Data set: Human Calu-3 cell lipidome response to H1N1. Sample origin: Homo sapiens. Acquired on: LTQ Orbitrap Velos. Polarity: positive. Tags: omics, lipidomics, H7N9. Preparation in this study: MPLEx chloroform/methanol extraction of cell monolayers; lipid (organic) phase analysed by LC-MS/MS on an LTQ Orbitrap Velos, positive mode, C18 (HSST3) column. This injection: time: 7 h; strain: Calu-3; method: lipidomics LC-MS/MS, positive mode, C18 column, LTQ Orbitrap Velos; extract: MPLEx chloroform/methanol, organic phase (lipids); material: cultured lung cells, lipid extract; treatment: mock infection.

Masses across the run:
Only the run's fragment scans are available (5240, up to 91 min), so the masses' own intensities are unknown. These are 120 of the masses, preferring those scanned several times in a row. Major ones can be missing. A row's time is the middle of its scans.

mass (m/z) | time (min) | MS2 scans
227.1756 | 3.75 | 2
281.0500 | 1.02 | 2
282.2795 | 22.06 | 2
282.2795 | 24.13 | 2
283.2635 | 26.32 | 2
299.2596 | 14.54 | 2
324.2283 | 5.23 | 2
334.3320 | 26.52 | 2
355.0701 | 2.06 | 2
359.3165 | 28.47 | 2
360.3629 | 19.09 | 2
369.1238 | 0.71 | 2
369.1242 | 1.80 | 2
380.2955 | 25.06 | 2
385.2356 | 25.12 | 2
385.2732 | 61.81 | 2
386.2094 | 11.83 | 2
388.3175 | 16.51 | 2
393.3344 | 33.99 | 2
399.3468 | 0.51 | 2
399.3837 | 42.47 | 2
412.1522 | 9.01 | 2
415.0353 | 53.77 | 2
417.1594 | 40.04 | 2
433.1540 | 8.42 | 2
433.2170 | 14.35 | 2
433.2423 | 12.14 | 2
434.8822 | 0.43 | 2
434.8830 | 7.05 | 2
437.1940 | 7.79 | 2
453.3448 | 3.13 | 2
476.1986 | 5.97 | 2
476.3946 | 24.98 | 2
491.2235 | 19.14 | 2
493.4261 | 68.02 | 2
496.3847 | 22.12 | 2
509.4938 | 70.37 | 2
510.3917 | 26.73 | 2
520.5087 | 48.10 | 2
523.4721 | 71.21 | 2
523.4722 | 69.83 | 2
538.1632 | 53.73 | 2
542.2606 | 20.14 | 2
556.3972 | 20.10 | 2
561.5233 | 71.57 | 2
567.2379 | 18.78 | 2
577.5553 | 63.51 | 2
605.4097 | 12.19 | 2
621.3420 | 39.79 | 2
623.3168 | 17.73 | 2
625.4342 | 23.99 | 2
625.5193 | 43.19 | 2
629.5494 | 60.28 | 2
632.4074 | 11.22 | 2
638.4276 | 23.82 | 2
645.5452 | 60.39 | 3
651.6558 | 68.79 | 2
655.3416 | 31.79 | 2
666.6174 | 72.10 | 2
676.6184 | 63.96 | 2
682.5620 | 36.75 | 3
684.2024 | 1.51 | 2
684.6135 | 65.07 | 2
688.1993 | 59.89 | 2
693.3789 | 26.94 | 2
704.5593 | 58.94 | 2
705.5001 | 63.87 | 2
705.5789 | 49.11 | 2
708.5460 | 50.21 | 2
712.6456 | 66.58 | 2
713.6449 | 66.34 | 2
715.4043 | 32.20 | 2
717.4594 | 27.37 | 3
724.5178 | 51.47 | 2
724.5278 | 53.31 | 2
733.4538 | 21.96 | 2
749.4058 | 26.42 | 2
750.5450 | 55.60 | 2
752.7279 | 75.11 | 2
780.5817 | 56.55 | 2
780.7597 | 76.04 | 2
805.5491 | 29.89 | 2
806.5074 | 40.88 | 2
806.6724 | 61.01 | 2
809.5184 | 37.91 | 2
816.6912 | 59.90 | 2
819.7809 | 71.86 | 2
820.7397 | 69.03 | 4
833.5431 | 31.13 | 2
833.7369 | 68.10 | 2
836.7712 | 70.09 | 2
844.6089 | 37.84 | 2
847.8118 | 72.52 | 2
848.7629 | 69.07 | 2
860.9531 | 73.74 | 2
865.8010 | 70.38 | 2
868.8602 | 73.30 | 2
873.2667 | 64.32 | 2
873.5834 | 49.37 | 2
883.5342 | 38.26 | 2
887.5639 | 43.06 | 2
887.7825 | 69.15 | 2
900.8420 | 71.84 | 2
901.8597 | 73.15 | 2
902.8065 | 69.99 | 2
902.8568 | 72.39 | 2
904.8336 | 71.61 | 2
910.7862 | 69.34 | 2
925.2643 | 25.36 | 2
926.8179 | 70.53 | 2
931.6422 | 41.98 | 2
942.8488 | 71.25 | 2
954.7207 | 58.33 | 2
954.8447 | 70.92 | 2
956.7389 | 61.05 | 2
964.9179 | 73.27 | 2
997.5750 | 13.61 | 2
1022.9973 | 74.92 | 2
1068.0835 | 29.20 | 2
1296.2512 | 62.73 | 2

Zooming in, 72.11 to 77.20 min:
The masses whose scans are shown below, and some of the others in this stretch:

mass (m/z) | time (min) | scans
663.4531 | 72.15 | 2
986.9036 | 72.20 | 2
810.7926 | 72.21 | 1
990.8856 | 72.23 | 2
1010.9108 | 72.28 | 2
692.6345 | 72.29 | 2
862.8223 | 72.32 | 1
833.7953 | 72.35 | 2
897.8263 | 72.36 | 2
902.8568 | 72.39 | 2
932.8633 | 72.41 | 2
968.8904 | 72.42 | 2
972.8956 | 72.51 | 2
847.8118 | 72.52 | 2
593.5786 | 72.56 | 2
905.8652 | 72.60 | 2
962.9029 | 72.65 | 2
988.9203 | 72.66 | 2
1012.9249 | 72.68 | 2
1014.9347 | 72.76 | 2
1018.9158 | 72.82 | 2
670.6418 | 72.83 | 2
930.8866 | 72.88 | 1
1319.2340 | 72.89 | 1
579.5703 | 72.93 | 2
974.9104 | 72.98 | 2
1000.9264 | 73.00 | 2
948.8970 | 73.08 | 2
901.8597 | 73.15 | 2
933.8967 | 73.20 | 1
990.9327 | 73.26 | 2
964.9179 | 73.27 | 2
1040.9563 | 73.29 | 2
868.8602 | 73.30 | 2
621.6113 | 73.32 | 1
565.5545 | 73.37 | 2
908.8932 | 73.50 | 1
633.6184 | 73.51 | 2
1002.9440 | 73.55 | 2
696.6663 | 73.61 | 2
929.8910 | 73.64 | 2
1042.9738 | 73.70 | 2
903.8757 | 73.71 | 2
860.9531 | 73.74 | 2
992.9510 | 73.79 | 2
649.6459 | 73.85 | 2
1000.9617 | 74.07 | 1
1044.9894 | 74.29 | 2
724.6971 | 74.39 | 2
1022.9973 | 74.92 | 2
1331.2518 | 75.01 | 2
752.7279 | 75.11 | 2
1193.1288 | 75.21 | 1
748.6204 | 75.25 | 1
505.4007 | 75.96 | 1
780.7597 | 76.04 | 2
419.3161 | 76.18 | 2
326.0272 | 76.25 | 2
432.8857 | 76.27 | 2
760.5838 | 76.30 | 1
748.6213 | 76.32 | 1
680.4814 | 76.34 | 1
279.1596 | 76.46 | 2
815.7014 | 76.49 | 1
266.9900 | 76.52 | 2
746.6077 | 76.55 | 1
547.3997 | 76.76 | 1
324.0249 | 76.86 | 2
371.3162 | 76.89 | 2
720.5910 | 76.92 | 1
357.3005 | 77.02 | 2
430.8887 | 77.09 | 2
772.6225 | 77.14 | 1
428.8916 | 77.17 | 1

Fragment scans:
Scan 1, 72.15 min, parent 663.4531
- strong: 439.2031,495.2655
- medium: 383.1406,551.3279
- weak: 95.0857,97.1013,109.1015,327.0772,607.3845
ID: [M+H]+ of C42H63O4P; probably Tris(2,4-di-tert-butylphenyl)phosphate, CC(C)(C)c1ccc(OP(=O)(Oc2ccc(C(C)(C)C)cc2C(C)(C)C)Oc2ccc(C(C)(C)C)cc2C(C)(C)C)c(C(C)(C)C)c1 or a near isomer. Estimated probability 0.83. Class: Organic phosphoric acids and derivatives.
Chance of each structure for C42H63O4P [M+H]+:
- Tris(2,4-di-tert-butylphenyl)phosphate, CC(C)(C)c1ccc(OP(=O)(Oc2ccc(C(C)(C)C)cc2C(C)(C)C)Oc2ccc(C(C)(C)C)cc2C(C)(C)C)c(C(C)(C)C)c1 (43%)
- tris(3,5-ditert-butylphenyl) phosphate, CC(C)(C)c1cc(OP(=O)(Oc2cc(C(C)(C)C)cc(C(C)(C)C)c2)Oc2cc(C(C)(C)C)cc(C(C)(C)C)c2)cc(C(C)(C)C)c1 (3%)
- something else (54%)
Fragment ions:
- 551.3279 C34H48O4P+
- 495.2655 C30H40O4P+
- 439.2031 C26H32O4P+
- 383.1406 C22H24O4P+

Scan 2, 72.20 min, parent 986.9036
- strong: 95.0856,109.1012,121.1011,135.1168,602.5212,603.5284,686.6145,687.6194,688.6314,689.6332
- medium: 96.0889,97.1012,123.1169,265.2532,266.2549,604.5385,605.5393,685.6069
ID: Ion formula probably C63H118NO6+. What was isolated is the M+2 isotope of that ion. Estimated probability 0.58.

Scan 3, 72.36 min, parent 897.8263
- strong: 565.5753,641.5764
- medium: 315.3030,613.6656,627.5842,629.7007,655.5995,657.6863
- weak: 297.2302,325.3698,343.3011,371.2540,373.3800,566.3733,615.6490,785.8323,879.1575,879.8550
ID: Ion formula C59H109O5+; adduct and structure open. A better scan would help confirm this.

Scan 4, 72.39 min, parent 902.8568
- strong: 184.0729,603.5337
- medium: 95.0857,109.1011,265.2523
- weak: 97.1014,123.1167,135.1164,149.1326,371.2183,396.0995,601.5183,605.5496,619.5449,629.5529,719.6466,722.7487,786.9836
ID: Small ions: 149.1326 C11H17+, 135.1164 C10H15+, 123.1167 C9H15+, 109.1011 C8H13+, 97.1014 C7H13+, 95.0857 C7H11+.

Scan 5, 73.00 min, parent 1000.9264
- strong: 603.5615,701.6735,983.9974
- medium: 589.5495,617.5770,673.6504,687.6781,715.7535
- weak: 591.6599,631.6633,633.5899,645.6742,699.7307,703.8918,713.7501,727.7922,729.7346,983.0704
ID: Ion formula probably C64H122NO6+.

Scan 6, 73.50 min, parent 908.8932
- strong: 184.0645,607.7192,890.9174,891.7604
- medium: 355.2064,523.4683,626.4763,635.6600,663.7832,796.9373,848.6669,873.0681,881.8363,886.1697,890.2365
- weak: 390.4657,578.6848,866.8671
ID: Ion formula probably C58H116NO5+. What was isolated is the M+2 isotope of that ion.

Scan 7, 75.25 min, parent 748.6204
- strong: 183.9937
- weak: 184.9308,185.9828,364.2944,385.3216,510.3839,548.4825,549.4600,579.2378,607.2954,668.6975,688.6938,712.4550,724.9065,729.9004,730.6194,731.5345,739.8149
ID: Ion formula probably C42H87NO7P+.

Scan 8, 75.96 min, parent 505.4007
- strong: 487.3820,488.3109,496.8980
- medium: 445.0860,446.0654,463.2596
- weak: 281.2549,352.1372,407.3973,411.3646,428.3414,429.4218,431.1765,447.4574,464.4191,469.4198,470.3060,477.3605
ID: Ion formula probably C30H53N2O4+. Some main peaks are unassigned, so the spectrum may be mixed.

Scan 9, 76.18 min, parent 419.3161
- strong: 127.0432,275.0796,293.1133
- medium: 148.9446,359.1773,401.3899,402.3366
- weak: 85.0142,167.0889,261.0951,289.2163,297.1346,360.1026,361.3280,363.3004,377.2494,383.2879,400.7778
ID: Ion formula C26H43O4+; adduct and structure open. A better scan would help confirm this. Some main peaks are unassigned, so the spectrum may be mixed.

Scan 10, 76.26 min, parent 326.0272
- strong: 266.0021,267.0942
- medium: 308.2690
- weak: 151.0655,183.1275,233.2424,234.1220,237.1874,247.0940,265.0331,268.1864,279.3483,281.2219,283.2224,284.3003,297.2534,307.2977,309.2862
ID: Reads as inorganic or metal-containing ion. A better scan would help confirm this. Estimated probability 0.78.

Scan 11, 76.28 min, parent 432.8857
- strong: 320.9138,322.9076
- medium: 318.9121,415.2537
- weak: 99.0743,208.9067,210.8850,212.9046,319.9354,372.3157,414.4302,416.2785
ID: Reads as inorganic or metal-containing ion. Estimated probability 0.80.

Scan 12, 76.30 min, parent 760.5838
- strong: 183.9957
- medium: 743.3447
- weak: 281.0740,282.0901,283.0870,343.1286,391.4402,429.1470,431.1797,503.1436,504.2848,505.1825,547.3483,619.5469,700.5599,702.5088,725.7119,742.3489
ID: Ion formula probably C42H83NO8P+.

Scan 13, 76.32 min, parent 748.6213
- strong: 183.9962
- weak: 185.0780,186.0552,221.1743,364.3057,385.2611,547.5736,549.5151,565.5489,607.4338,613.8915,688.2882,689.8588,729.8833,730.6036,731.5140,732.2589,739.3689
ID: Ion formula probably C42H87NO7P+. A better scan would help confirm this.

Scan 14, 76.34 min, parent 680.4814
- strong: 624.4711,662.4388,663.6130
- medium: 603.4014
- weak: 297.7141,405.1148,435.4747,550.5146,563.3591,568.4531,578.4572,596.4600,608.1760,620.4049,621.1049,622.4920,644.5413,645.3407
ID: Ion formula probably C42H67NO4P+. This ion alone may not settle the call.

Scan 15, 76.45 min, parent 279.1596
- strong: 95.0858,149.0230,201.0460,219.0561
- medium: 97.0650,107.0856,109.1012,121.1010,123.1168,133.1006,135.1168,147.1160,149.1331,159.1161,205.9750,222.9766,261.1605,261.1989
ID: Ion C16H23O4+, likely [M+H]+ of C16H22O4; structure open. Estimated probability 0.73. Class: Benzene and substituted derivatives.
Fragment ions:
- 159.1161 C12H15+
- 149.1331 C11H17+
- 149.0230 C8H5O3+
- 147.1160 C11H15+
- 135.1168 C10H15+
- 133.1006 C10H13+
- 123.1168 C9H15+
- 121.1010 C9H13+
- 109.1012 C8H13+
- 107.0856 C8H11+
- 97.0650 C6H9O+
- 95.0858 C7H11+

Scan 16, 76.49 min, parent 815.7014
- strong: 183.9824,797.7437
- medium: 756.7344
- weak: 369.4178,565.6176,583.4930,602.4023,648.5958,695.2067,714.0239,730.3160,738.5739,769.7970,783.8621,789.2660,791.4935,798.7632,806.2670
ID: Ion formula probably C47H96N2O6P+.

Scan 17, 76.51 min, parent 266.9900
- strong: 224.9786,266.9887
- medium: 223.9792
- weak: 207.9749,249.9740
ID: Reads as inorganic or metal-containing ion. Estimated probability 0.80.

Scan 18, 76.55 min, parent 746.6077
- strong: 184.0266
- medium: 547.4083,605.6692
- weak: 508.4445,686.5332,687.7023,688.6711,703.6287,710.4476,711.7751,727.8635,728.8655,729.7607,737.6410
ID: Ion formula probably C42H85NO7P+. A better scan would help confirm this.

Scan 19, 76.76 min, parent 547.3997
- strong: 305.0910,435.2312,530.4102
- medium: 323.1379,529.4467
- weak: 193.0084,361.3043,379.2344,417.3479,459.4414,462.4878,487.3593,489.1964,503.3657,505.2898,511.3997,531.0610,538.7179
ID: Ion formula C33H55O6+; adduct and structure open. A better scan would help confirm this. Some main peaks are unassigned, so the spectrum may be mixed.

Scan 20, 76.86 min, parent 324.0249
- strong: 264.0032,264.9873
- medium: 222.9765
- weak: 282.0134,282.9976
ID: Formula candidates: C8H16KNO8P+, score 0.37. Losses from the precursor: C2H4O2 to 264.0032.

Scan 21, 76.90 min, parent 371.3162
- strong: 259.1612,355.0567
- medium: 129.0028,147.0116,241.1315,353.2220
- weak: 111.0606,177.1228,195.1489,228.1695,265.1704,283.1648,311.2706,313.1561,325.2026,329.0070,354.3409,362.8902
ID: Ion formula C22H43O4+; adduct and structure open. A better scan would help confirm this. Some main peaks are unassigned, so the spectrum may be mixed.

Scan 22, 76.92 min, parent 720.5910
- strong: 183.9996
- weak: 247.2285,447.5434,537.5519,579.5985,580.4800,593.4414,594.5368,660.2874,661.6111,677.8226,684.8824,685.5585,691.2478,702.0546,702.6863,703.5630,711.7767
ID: Ion formula probably C40H83NO7P+. Estimated probability 0.56.
Fragment ions:
- 703.5630 C40H80O7P+ loss of NH3
- 183.9996 C3H7NO6P+

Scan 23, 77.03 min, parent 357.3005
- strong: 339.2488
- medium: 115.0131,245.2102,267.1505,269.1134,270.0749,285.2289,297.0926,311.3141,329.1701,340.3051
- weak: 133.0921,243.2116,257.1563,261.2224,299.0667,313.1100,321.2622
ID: Ion formula probably C21H41O4+. Some main peaks are unassigned, so the spectrum may be mixed.

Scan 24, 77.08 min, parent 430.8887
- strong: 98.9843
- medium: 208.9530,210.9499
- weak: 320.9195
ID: Reads as inorganic or metal-containing ion. Estimated probability 0.80.

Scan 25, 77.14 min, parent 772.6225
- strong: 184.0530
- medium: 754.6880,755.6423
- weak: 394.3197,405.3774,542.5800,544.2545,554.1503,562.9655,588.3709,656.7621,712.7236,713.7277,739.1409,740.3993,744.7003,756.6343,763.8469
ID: Likely the lipid PC O-36:2 (C44H86NO7P, [M+H]+). Estimated probability 0.74.

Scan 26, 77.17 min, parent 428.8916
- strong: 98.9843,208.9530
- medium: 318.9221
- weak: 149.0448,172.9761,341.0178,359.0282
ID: Ion formula C9H16Cl6O4P+; adduct and structure open.

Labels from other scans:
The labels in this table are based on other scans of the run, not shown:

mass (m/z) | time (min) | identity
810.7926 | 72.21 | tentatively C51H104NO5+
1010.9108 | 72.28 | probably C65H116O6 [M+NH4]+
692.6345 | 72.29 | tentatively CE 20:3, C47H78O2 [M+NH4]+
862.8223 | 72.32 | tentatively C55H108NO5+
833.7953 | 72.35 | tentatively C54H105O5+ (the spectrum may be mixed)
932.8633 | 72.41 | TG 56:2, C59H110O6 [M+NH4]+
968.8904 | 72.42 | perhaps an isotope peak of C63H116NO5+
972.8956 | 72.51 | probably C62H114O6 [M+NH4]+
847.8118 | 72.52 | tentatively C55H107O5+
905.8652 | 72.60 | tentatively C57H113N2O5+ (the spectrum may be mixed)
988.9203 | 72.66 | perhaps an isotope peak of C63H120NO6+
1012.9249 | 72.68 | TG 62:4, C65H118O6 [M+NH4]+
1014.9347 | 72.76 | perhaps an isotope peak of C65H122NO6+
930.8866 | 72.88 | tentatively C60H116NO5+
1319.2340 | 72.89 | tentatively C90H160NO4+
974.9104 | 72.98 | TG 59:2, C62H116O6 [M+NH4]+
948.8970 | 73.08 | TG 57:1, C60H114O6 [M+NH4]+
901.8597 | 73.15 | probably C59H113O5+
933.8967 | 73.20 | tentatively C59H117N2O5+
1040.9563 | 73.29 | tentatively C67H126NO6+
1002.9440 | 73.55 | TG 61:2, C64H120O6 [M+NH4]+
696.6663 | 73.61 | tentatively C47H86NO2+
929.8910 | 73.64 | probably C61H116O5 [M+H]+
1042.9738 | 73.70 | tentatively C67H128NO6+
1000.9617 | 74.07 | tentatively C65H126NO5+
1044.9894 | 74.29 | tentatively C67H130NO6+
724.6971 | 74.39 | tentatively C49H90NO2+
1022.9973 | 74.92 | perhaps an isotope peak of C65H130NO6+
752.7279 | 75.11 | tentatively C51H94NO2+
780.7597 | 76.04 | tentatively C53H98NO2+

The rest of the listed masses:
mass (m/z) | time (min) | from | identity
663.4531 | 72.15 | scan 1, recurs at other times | likely Tris(2,4-di-tert-butylphenyl)phosphate or an isomer, C42H63O4P [M+H]+, usually a lab contaminant (perhaps background, or a peak's tail)
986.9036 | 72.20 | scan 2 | perhaps an isotope peak of C63H118NO6+
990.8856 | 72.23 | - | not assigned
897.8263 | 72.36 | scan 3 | probably C59H109O5+
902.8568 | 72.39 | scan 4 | not assigned
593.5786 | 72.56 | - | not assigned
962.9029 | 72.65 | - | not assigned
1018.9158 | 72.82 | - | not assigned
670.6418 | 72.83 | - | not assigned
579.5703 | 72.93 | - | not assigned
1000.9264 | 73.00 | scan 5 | tentatively C64H122NO6+
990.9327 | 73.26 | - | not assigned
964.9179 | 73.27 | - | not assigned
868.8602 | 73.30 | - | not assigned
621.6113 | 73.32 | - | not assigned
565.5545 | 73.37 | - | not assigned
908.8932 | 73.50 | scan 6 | perhaps an isotope peak of C58H116NO5+
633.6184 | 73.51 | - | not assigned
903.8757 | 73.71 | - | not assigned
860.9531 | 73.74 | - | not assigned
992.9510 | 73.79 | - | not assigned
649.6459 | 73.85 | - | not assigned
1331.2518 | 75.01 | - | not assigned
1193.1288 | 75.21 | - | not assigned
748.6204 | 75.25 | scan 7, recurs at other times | tentatively C42H87NO7P+ (perhaps background, or a peak's tail)
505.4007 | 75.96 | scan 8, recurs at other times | tentatively C30H53N2O4+ (the spectrum may be mixed) (perhaps background, or a peak's tail)
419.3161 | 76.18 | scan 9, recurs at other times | probably C26H43O4+ (the spectrum may be mixed) (perhaps background, or a peak's tail)
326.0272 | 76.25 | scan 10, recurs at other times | probably an inorganic or metal-containing ion (perhaps background, or a peak's tail)
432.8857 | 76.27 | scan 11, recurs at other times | probably an inorganic or metal-containing ion (perhaps background, or a peak's tail)
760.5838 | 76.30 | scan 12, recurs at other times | tentatively C42H83NO8P+ (perhaps background, or a peak's tail)
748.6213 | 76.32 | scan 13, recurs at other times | tentatively C42H87NO7P+ (perhaps background, or a peak's tail)
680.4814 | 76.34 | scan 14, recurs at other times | tentatively C42H67NO4P+ (perhaps background, or a peak's tail)
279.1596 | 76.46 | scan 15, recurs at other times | probably C16H22O4 [M+H]+ (perhaps background, or a peak's tail)
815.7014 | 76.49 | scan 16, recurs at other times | tentatively C47H96N2O6P+ (perhaps background, or a peak's tail)
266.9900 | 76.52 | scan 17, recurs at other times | probably an inorganic or metal-containing ion (perhaps background, or a peak's tail)
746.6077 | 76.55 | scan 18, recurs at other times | tentatively C42H85NO7P+ (perhaps background, or a peak's tail)
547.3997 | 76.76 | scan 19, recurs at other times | probably C33H55O6+ (the spectrum may be mixed) (perhaps background, or a peak's tail)
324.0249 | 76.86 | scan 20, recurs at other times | not assigned (perhaps background, or a peak's tail)
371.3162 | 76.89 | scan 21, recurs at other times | probably C22H43O4+ (the spectrum may be mixed) (perhaps background, or a peak's tail)
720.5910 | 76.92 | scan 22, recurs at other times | tentatively C40H83NO7P+ (perhaps background, or a peak's tail)
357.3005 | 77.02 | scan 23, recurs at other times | tentatively C21H41O4+ (the spectrum may be mixed) (perhaps background, or a peak's tail)
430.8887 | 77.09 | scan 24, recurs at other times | probably an inorganic or metal-containing ion (perhaps background, or a peak's tail)
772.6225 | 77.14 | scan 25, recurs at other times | likely PC O-36:2, C44H86NO7P [M+H]+ (perhaps background, or a peak's tail)
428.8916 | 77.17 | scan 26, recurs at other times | probably C9H16Cl6O4P+ (perhaps background, or a peak's tail)